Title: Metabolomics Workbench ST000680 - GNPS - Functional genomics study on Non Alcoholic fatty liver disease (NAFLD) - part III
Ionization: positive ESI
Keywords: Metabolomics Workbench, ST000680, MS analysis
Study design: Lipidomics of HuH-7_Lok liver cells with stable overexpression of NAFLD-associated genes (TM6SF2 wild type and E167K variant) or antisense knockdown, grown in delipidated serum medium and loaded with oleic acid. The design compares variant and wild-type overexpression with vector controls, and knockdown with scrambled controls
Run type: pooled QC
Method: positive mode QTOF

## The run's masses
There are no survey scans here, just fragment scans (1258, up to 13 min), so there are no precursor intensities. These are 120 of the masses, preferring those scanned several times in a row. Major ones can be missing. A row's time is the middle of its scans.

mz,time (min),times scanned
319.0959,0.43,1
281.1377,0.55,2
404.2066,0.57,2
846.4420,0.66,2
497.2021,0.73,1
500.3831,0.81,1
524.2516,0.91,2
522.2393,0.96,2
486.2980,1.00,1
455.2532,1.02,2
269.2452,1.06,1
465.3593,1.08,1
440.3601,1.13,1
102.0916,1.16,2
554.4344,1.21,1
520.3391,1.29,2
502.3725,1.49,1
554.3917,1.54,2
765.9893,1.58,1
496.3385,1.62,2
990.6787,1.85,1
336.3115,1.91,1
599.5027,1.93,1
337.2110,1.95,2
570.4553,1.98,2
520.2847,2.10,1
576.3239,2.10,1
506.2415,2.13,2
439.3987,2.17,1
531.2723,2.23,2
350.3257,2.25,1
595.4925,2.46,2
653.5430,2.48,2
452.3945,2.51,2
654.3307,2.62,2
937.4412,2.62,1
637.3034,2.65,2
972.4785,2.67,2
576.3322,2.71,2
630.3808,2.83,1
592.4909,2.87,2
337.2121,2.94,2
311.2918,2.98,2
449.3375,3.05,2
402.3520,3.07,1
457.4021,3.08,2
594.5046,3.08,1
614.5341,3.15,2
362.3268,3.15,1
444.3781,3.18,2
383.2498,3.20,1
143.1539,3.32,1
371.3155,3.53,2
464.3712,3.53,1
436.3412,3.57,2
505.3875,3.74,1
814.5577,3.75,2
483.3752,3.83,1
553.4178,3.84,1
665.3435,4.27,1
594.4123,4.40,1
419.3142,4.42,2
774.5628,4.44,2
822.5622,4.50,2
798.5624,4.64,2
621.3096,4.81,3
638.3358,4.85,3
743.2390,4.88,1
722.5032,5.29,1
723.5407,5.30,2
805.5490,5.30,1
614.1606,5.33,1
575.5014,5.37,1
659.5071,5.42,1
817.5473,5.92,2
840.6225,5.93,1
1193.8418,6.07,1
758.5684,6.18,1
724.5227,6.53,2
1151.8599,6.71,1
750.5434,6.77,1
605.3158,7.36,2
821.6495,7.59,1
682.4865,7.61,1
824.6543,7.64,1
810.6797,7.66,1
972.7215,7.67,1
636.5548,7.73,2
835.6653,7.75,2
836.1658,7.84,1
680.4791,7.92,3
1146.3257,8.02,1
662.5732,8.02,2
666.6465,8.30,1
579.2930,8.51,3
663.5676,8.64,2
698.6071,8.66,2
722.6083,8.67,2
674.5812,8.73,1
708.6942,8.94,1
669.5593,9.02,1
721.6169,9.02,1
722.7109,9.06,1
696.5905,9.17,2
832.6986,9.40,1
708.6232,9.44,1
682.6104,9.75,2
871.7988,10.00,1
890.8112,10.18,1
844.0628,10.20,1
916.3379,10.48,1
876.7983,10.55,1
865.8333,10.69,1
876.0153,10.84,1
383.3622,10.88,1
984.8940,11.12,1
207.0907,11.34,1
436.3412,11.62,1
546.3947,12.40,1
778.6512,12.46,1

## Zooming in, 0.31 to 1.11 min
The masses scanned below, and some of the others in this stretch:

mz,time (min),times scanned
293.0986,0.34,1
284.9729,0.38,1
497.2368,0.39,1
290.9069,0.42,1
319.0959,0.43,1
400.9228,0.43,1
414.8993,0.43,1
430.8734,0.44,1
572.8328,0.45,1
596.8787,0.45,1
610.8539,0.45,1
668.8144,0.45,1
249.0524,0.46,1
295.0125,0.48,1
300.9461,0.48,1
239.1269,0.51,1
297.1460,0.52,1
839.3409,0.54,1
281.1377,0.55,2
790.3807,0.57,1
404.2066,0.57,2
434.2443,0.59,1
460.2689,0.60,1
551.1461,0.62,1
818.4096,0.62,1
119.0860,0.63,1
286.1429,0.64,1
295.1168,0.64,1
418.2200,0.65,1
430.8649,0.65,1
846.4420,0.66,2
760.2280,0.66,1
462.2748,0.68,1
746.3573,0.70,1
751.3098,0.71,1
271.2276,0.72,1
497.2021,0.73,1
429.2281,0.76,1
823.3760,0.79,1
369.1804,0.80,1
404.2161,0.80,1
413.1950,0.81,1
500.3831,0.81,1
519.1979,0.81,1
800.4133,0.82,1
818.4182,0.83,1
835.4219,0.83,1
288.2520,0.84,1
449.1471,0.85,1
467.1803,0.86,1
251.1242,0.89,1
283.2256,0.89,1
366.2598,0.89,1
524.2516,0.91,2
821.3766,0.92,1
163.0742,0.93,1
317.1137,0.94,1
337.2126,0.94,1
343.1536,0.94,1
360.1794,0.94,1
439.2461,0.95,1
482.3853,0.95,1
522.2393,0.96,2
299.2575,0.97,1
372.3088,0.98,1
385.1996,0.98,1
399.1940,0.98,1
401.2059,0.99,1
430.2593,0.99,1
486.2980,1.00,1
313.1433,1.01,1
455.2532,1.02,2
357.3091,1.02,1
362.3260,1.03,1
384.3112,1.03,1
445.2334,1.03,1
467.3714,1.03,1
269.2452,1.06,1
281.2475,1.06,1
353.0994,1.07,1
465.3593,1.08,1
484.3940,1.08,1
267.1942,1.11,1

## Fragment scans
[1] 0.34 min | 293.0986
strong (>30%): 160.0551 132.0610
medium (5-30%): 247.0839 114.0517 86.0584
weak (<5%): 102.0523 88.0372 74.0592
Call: Likely inorganic or metal-containing ion. This scan alone may not settle the call. Confidence 0.58.

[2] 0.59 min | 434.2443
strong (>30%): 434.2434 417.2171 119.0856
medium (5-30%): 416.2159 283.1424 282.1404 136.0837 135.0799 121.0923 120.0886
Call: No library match. Candidate ion formulas, none certain: C26H32N3O3+, score 0.26. Neutral losses: NH3 to 417.2171. Low-mass fragments fit 119.0856 C9H11+.

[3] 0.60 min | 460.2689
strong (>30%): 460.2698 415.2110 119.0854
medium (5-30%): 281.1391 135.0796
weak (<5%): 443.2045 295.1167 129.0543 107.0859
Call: Tentative composition C26H38NO6+. Confidence 0.59.
Fragment ions: 119.0854 C9H11+; 135.0796 C9H11O+; 281.1391 C15H21O5+; 415.2110 C24H31O6+ (C2H7N lost); 460.2698 C26H38NO6+ precursor

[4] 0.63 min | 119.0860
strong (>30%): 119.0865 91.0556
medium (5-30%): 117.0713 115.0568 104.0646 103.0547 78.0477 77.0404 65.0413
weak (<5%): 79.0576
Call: Tentative composition C9H11+. Possibly formed in the source.

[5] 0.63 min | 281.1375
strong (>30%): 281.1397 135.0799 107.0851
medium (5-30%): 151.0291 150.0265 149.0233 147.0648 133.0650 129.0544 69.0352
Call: Ion C15H21O5+, likely [M+H]+ of C15H20O5; structure open. Confidence 0.75.
Fragment ions: 107.0851 C8H11+; 129.0544 C6H9O3+; 133.0650 C9H9O+; 135.0799 C9H11O+; 147.0648 C6H11O4+; 149.0233 C8H5O3+; 281.1397 C15H21O5+ precursor

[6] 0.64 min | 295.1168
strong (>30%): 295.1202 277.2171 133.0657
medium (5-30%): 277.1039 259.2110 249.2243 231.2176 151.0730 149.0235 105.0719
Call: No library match. No confident formula. Neutral losses: C6H10O5 to 133.0657.

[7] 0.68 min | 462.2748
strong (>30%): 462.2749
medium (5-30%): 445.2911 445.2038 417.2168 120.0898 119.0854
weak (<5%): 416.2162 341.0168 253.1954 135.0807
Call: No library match. No confident formula. Neutral losses: C2H7N to 417.2168. Low-mass fragments fit 135.0807 C9H11O+, 119.0854 C9H11+.

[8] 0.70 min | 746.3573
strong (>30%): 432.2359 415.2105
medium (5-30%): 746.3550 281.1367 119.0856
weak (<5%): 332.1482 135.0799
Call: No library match. Candidate ion formulas, none certain: C35H56NO16+, score 0.64. If right, neutral C35H52O16, [M+NH4]+. Assuming C35H56NO16+: assigned product ions: 432.2359 C24H34NO6+, 415.2105 C24H31O6+, 281.1367 C15H21O5+, 119.0856 C9H11+.

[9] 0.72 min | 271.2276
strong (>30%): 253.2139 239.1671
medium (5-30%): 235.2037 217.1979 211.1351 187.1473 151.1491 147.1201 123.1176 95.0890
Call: Tentative composition C16H31O3+. This scan alone may not settle the call.

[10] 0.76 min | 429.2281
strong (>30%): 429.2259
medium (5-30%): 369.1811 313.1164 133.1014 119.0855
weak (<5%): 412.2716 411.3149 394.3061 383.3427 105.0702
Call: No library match. Candidate ion formulas, none certain: C26H29N4O2+, score 0.12. Low-mass fragments fit 133.1014 C10H13+, 119.0855 C9H11+, 105.0702 C8H9+.

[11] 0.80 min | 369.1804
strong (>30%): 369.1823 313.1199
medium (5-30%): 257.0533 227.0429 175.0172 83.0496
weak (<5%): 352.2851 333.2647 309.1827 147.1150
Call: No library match. Candidate ion formulas, none certain: C19H30O5P+, score 0.21. Neutral losses: C4H8 to 313.1199. Low-mass fragments fit 83.0496 C5H7O+.

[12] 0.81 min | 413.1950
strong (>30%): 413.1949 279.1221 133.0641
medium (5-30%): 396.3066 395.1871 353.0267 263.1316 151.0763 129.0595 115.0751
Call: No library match. Candidate ion formulas, none certain: C22H26FN4O3+, score 0.86. If right, neutral C22H25FN4O3, [M+H]+. Assuming C22H26FN4O3+: assigned product ions: 395.1871 C22H24FN4O2+, 279.1221 C16H15N4O+, 151.0763 C6H12FO3+, 133.0641 C9H9O+, 115.0751 C6H11O2+.

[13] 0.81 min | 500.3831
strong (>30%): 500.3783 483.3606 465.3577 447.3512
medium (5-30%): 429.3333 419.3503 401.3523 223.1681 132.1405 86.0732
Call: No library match. No confident formula.

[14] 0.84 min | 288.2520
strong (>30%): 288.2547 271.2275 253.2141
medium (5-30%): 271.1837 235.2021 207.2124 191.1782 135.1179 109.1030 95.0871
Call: Tentative composition C16H34NO3+. This scan alone may not settle the call.

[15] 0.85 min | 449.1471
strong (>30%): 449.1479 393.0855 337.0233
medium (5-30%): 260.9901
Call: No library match. Candidate ion formulas, none certain: C21H26N2O7P+, score 0.12. Neutral losses: C4H8 to 393.0855.

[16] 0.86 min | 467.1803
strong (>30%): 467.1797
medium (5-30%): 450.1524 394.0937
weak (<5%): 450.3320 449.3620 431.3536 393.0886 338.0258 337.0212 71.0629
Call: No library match. Candidate ion formulas, none certain: C20H32N2NaO7S+, score 0.63; C25H27N2O7+, score 0.33. If right, neutral C20H32N2O7S, [M+Na]+. Assuming C20H32N2NaO7S+: peaks explained: 450.1524 C20H29NNaO7S+, 394.0937 C16H21NNaO7S+.

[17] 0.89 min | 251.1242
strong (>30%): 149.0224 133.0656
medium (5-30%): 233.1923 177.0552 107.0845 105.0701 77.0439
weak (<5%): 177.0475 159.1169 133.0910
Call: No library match. No confident formula. Low-mass fragments fit 107.0845 C8H11+.

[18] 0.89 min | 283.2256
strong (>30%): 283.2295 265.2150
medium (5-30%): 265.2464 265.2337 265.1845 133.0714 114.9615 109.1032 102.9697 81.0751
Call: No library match. No confident formula. Neutral losses: H2O to 265.2150.

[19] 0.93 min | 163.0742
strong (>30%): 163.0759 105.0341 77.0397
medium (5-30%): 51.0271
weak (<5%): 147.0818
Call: Tentative composition C10H11O2+. This scan alone may not settle the call. Confidence 0.71.
Fragment ions: 105.0341 C7H5O+ (C3H6O lost); 163.0759 C10H11O2+ precursor
Possible structures for C10H10O2 [M+H]+ (probability): [6-(2-methoxyethenyl)cyclohexa-2,4-dien-1-ylidene]methanone, COC=CC1C=CC=CC1=C=O 0.09; 1-(7-methoxycyclohepta-1,3,4,6-tetraen-1-yl)ethanone, COC1=CC=C=CC=C1C(C)=O 0.08; Benzoylacetone, CC(=O)CC(=O)c1ccccc1 0.06; other 0.77

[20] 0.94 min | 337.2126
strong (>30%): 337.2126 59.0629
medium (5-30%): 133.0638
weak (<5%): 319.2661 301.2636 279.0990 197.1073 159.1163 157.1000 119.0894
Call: Tentative composition C18H34KO3+. This ion alone may not settle the call.

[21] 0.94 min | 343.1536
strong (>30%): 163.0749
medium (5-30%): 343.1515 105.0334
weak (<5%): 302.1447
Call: [M+H]+ of C20H22O5; best candidate, uncertain: Di(propylene glycol) dibenzoate, CC(COCC(C)OC(=O)c1ccccc1)OC(=O)c1ccccc1. Confidence 0.69. Likely class: Benzene and substituted derivatives.
Fragment ions: 105.0334 C7H5O+; 163.0749 C10H11O2+; 343.1515 C20H23O5+ precursor
Possible structures for C20H22O5 [M+H]+ (probability): Di(propylene glycol) dibenzoate, CC(COCC(C)OC(=O)c1ccccc1)OC(=O)c1ccccc1 0.69; 2-(2-benzoyloxypropoxy)propyl benzoate, CC(COC(=O)c1ccccc1)OCC(C)OC(=O)c1ccccc1 0.09; 3-(3-benzoyloxypropoxy)propyl benzoate, O=C(OCCCOCCCOC(=O)c1ccccc1)c1ccccc1 0.08; 2-(1-benzoyloxypropan-2-yloxy)propyl benzoate, CC(COC(=O)c1ccccc1)OC(C)COC(=O)c1ccccc1 0.08; other 0.06

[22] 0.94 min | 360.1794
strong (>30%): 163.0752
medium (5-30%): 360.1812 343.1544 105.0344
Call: Elutes with scan 21, and together they fit one molecule, C20H22O5, as [M+H]+ there and [M+NH4]+ here. Tentatively Di(propylene glycol) dibenzoate, CC(COCC(C)OC(=O)c1ccccc1)OC(=O)c1ccccc1 or a related isomer (C20H22O5, [M+NH4]+). Confidence 0.58.
Fragment ions: 163.0752 C10H11O2+; 343.1544 C20H23O5+ (NH3 lost); 360.1812 C20H26NO5+ precursor
Possible structures for C20H22O5 [M+NH4]+ (probability): Di(propylene glycol) dibenzoate, CC(COCC(C)OC(=O)c1ccccc1)OC(=O)c1ccccc1 0.40; 3-(3-benzoyloxypropoxy)propyl benzoate, O=C(OCCCOCCCOC(=O)c1ccccc1)c1ccccc1 0.08; 2-(2-benzoyloxypropoxy)propyl benzoate, CC(COC(=O)c1ccccc1)OCC(C)OC(=O)c1ccccc1 0.04; 2-(1-benzoyloxypropan-2-yloxy)propyl benzoate, CC(COC(=O)c1ccccc1)OC(C)COC(=O)c1ccccc1 0.03; other 0.45

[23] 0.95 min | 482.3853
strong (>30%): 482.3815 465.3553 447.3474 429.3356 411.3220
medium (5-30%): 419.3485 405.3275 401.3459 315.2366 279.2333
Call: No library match. Candidate ion formulas, none certain: C28H52NO5+, score 0.36. Neutral losses: H2O + NH3 to 447.3474.

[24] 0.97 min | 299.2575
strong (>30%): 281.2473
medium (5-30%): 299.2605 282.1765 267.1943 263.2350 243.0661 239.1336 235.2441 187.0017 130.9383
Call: Tentative composition C18H35O3+. This scan alone may not settle the call. Confidence 0.89.
Fragment ions: 281.2473 C18H33O2+ (H2O lost); 299.2605 C18H35O3+ precursor
Possible structures for C18H34O3 [M+H]+ (probability): 10-Oxooctadecanoic acid, CCCCCCCCC(=O)CCCCCCCCC(=O)O 0.10; 9-Oxooctadecanoic acid, CCCCCCCCCC(=O)CCCCCCCC(=O)O 0.05; FA 18:1+1O, CCCCCCCCC1OC1CCCCCCCC(=O)O 0.05; 11-Oxooctadecanoic acid, CCCCCCCC(=O)CCCCCCCCCC(=O)O 0.05; 8-oxo-octadecanoic acid, CCCCCCCCCCC(=O)CCCCCCC(=O)O 0.03; other 0.72

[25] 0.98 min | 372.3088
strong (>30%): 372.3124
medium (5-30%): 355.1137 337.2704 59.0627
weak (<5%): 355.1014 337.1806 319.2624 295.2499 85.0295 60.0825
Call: Tentative composition C21H42NO4+.

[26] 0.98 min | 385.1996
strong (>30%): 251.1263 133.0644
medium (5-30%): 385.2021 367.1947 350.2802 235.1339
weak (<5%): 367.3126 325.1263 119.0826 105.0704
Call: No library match. Candidate ion formulas, none certain: C23H29O5+, score 0.64. Assuming C23H29O5+: fragments: 251.1263 C14H19O4+, 235.1339 C14H19O3+, 133.0644 C9H9O+.

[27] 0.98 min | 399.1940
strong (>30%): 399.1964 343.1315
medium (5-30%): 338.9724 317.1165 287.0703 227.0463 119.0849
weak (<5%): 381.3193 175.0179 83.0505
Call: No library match. Candidate ion formulas, none certain: C27H27O3+, score 0.59. Assuming C27H27O3+: fragments: 343.1315 C23H19O3+, 317.1165 C21H17O3+, 287.0703 C19H11O3+, 119.0849 C9H11+. Neutral losses: C4H8 to 343.1315.

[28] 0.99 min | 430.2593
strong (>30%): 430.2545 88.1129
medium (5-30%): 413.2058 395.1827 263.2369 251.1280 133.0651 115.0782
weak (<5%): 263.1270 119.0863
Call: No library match. No confident formula. Low-mass fragments fit 119.0863 C9H11+, 88.1129 C5H14N+.

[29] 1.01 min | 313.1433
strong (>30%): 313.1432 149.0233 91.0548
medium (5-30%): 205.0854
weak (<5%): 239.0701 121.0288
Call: [M+H]+ of C19H20O4; probably Benzyl butyl phthalate, CCCCOC(=O)c1ccccc1C(=O)OCc1ccccc1 or a near isomer. Confidence 0.81. Likely class: Benzene and substituted derivatives.
Fragment ions: 91.0548 C7H7+; 149.0233 C8H5O3+; 205.0854 C12H13O3+; 239.0701 C15H11O3+ (C4H10O lost); 313.1432 C19H21O4+ precursor
Possible structures for C19H20O4 [M+H]+ (probability): Benzyl butyl phthalate, CCCCOC(=O)c1ccccc1C(=O)OCc1ccccc1 0.48; other 0.52

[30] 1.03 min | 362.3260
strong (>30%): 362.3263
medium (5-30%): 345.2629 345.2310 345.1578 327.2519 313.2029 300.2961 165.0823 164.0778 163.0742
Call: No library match. No confident formula.

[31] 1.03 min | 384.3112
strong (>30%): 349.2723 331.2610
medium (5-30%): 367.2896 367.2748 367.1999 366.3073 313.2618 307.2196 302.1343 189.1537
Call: Tentative composition C22H42NO4+. Confidence 0.80.
Fragment ions: 331.2610 C22H35O2+ (2 H2O + NH3 lost); 349.2723 C22H37O3+ (H2O + NH3 lost)

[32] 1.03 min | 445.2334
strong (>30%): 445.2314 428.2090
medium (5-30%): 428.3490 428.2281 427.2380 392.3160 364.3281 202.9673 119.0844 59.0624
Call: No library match. No confident formula. Neutral losses: NH3 to 428.2090.

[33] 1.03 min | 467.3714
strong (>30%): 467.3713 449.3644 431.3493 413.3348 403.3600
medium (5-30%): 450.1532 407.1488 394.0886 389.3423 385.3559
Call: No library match. No confident formula. Neutral losses: 2 H2O to 431.3493.

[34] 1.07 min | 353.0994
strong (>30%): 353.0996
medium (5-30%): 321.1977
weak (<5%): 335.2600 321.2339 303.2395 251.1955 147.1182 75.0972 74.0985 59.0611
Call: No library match. No confident formula. Low-mass fragments fit 59.0611 C2H7N2+.

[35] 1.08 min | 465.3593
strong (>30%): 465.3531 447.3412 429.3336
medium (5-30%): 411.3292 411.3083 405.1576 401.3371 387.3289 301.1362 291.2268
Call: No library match. No confident formula. Neutral losses: 3 H2O to 411.3292.

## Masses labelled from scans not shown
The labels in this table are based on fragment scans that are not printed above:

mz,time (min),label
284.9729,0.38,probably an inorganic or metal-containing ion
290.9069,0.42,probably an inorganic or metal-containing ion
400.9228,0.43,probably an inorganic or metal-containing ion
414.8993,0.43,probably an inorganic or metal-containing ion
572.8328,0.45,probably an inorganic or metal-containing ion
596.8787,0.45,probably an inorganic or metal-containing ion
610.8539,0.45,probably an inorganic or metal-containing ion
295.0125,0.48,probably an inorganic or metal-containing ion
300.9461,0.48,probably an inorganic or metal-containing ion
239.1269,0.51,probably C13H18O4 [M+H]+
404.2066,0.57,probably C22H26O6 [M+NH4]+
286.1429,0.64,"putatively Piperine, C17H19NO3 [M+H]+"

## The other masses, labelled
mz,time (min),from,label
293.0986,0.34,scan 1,probably an inorganic or metal-containing ion
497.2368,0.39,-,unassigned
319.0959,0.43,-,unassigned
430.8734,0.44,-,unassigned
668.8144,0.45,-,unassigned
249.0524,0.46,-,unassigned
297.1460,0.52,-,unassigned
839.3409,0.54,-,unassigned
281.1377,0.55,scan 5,probably C15H20O5 [M+H]+
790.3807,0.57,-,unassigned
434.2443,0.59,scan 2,unassigned
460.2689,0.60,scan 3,tentatively C26H38NO6+
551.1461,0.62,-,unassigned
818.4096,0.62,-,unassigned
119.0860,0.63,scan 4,tentatively C9H11+
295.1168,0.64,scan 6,unassigned
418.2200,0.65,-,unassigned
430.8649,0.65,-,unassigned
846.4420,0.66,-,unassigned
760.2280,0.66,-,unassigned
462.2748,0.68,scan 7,unassigned
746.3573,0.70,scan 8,unassigned
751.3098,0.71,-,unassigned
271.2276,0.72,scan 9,tentatively C16H31O3+
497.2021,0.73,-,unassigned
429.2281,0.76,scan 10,unassigned
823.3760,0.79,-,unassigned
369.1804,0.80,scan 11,unassigned
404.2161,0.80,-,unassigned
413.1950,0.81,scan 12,unassigned
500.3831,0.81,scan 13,unassigned
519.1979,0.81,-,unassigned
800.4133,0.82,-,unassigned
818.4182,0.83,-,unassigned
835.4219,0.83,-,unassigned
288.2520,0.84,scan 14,tentatively C16H34NO3+
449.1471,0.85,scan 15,unassigned
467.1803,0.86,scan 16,unassigned
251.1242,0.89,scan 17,unassigned
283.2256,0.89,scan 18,unassigned
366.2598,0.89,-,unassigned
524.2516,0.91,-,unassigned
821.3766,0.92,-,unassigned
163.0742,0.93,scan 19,tentatively C10H11O2+
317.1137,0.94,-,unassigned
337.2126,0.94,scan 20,tentatively C18H34KO3+
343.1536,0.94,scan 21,"tentatively Di(propylene glycol) dibenzoate, C20H22O5 [M+H]+, usually a lab contaminant"
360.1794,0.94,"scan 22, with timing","probably [M+NH4]+ of the molecule that gives 343.1536 (tentatively Di(propylene glycol) dibenzoate), usually a lab contaminant"
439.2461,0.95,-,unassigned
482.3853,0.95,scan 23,unassigned
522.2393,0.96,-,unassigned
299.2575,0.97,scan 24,tentatively C18H35O3+
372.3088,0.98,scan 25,tentatively C21H42NO4+
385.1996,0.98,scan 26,unassigned
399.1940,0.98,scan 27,unassigned
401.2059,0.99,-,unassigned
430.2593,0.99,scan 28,unassigned
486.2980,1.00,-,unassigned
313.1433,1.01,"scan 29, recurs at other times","likely Benzyl butyl phthalate or an isomer, C19H20O4 [M+H]+, usually a lab contaminant (perhaps background, or a peak's tail)"
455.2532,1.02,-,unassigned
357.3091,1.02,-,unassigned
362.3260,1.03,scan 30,unassigned
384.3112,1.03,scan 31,tentatively C22H42NO4+
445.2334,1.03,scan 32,unassigned
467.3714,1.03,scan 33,unassigned
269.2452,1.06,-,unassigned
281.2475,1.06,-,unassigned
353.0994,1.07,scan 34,unassigned
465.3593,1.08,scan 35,unassigned
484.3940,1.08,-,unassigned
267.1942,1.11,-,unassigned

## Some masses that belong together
- At 0.94 min, 2 masses probably come from one molecule, tentatively Di(propylene glycol) dibenzoate (C20H22O5), usually a lab contaminant: 343.1536 [M+H]+ and 360.1794 [M+NH4]+.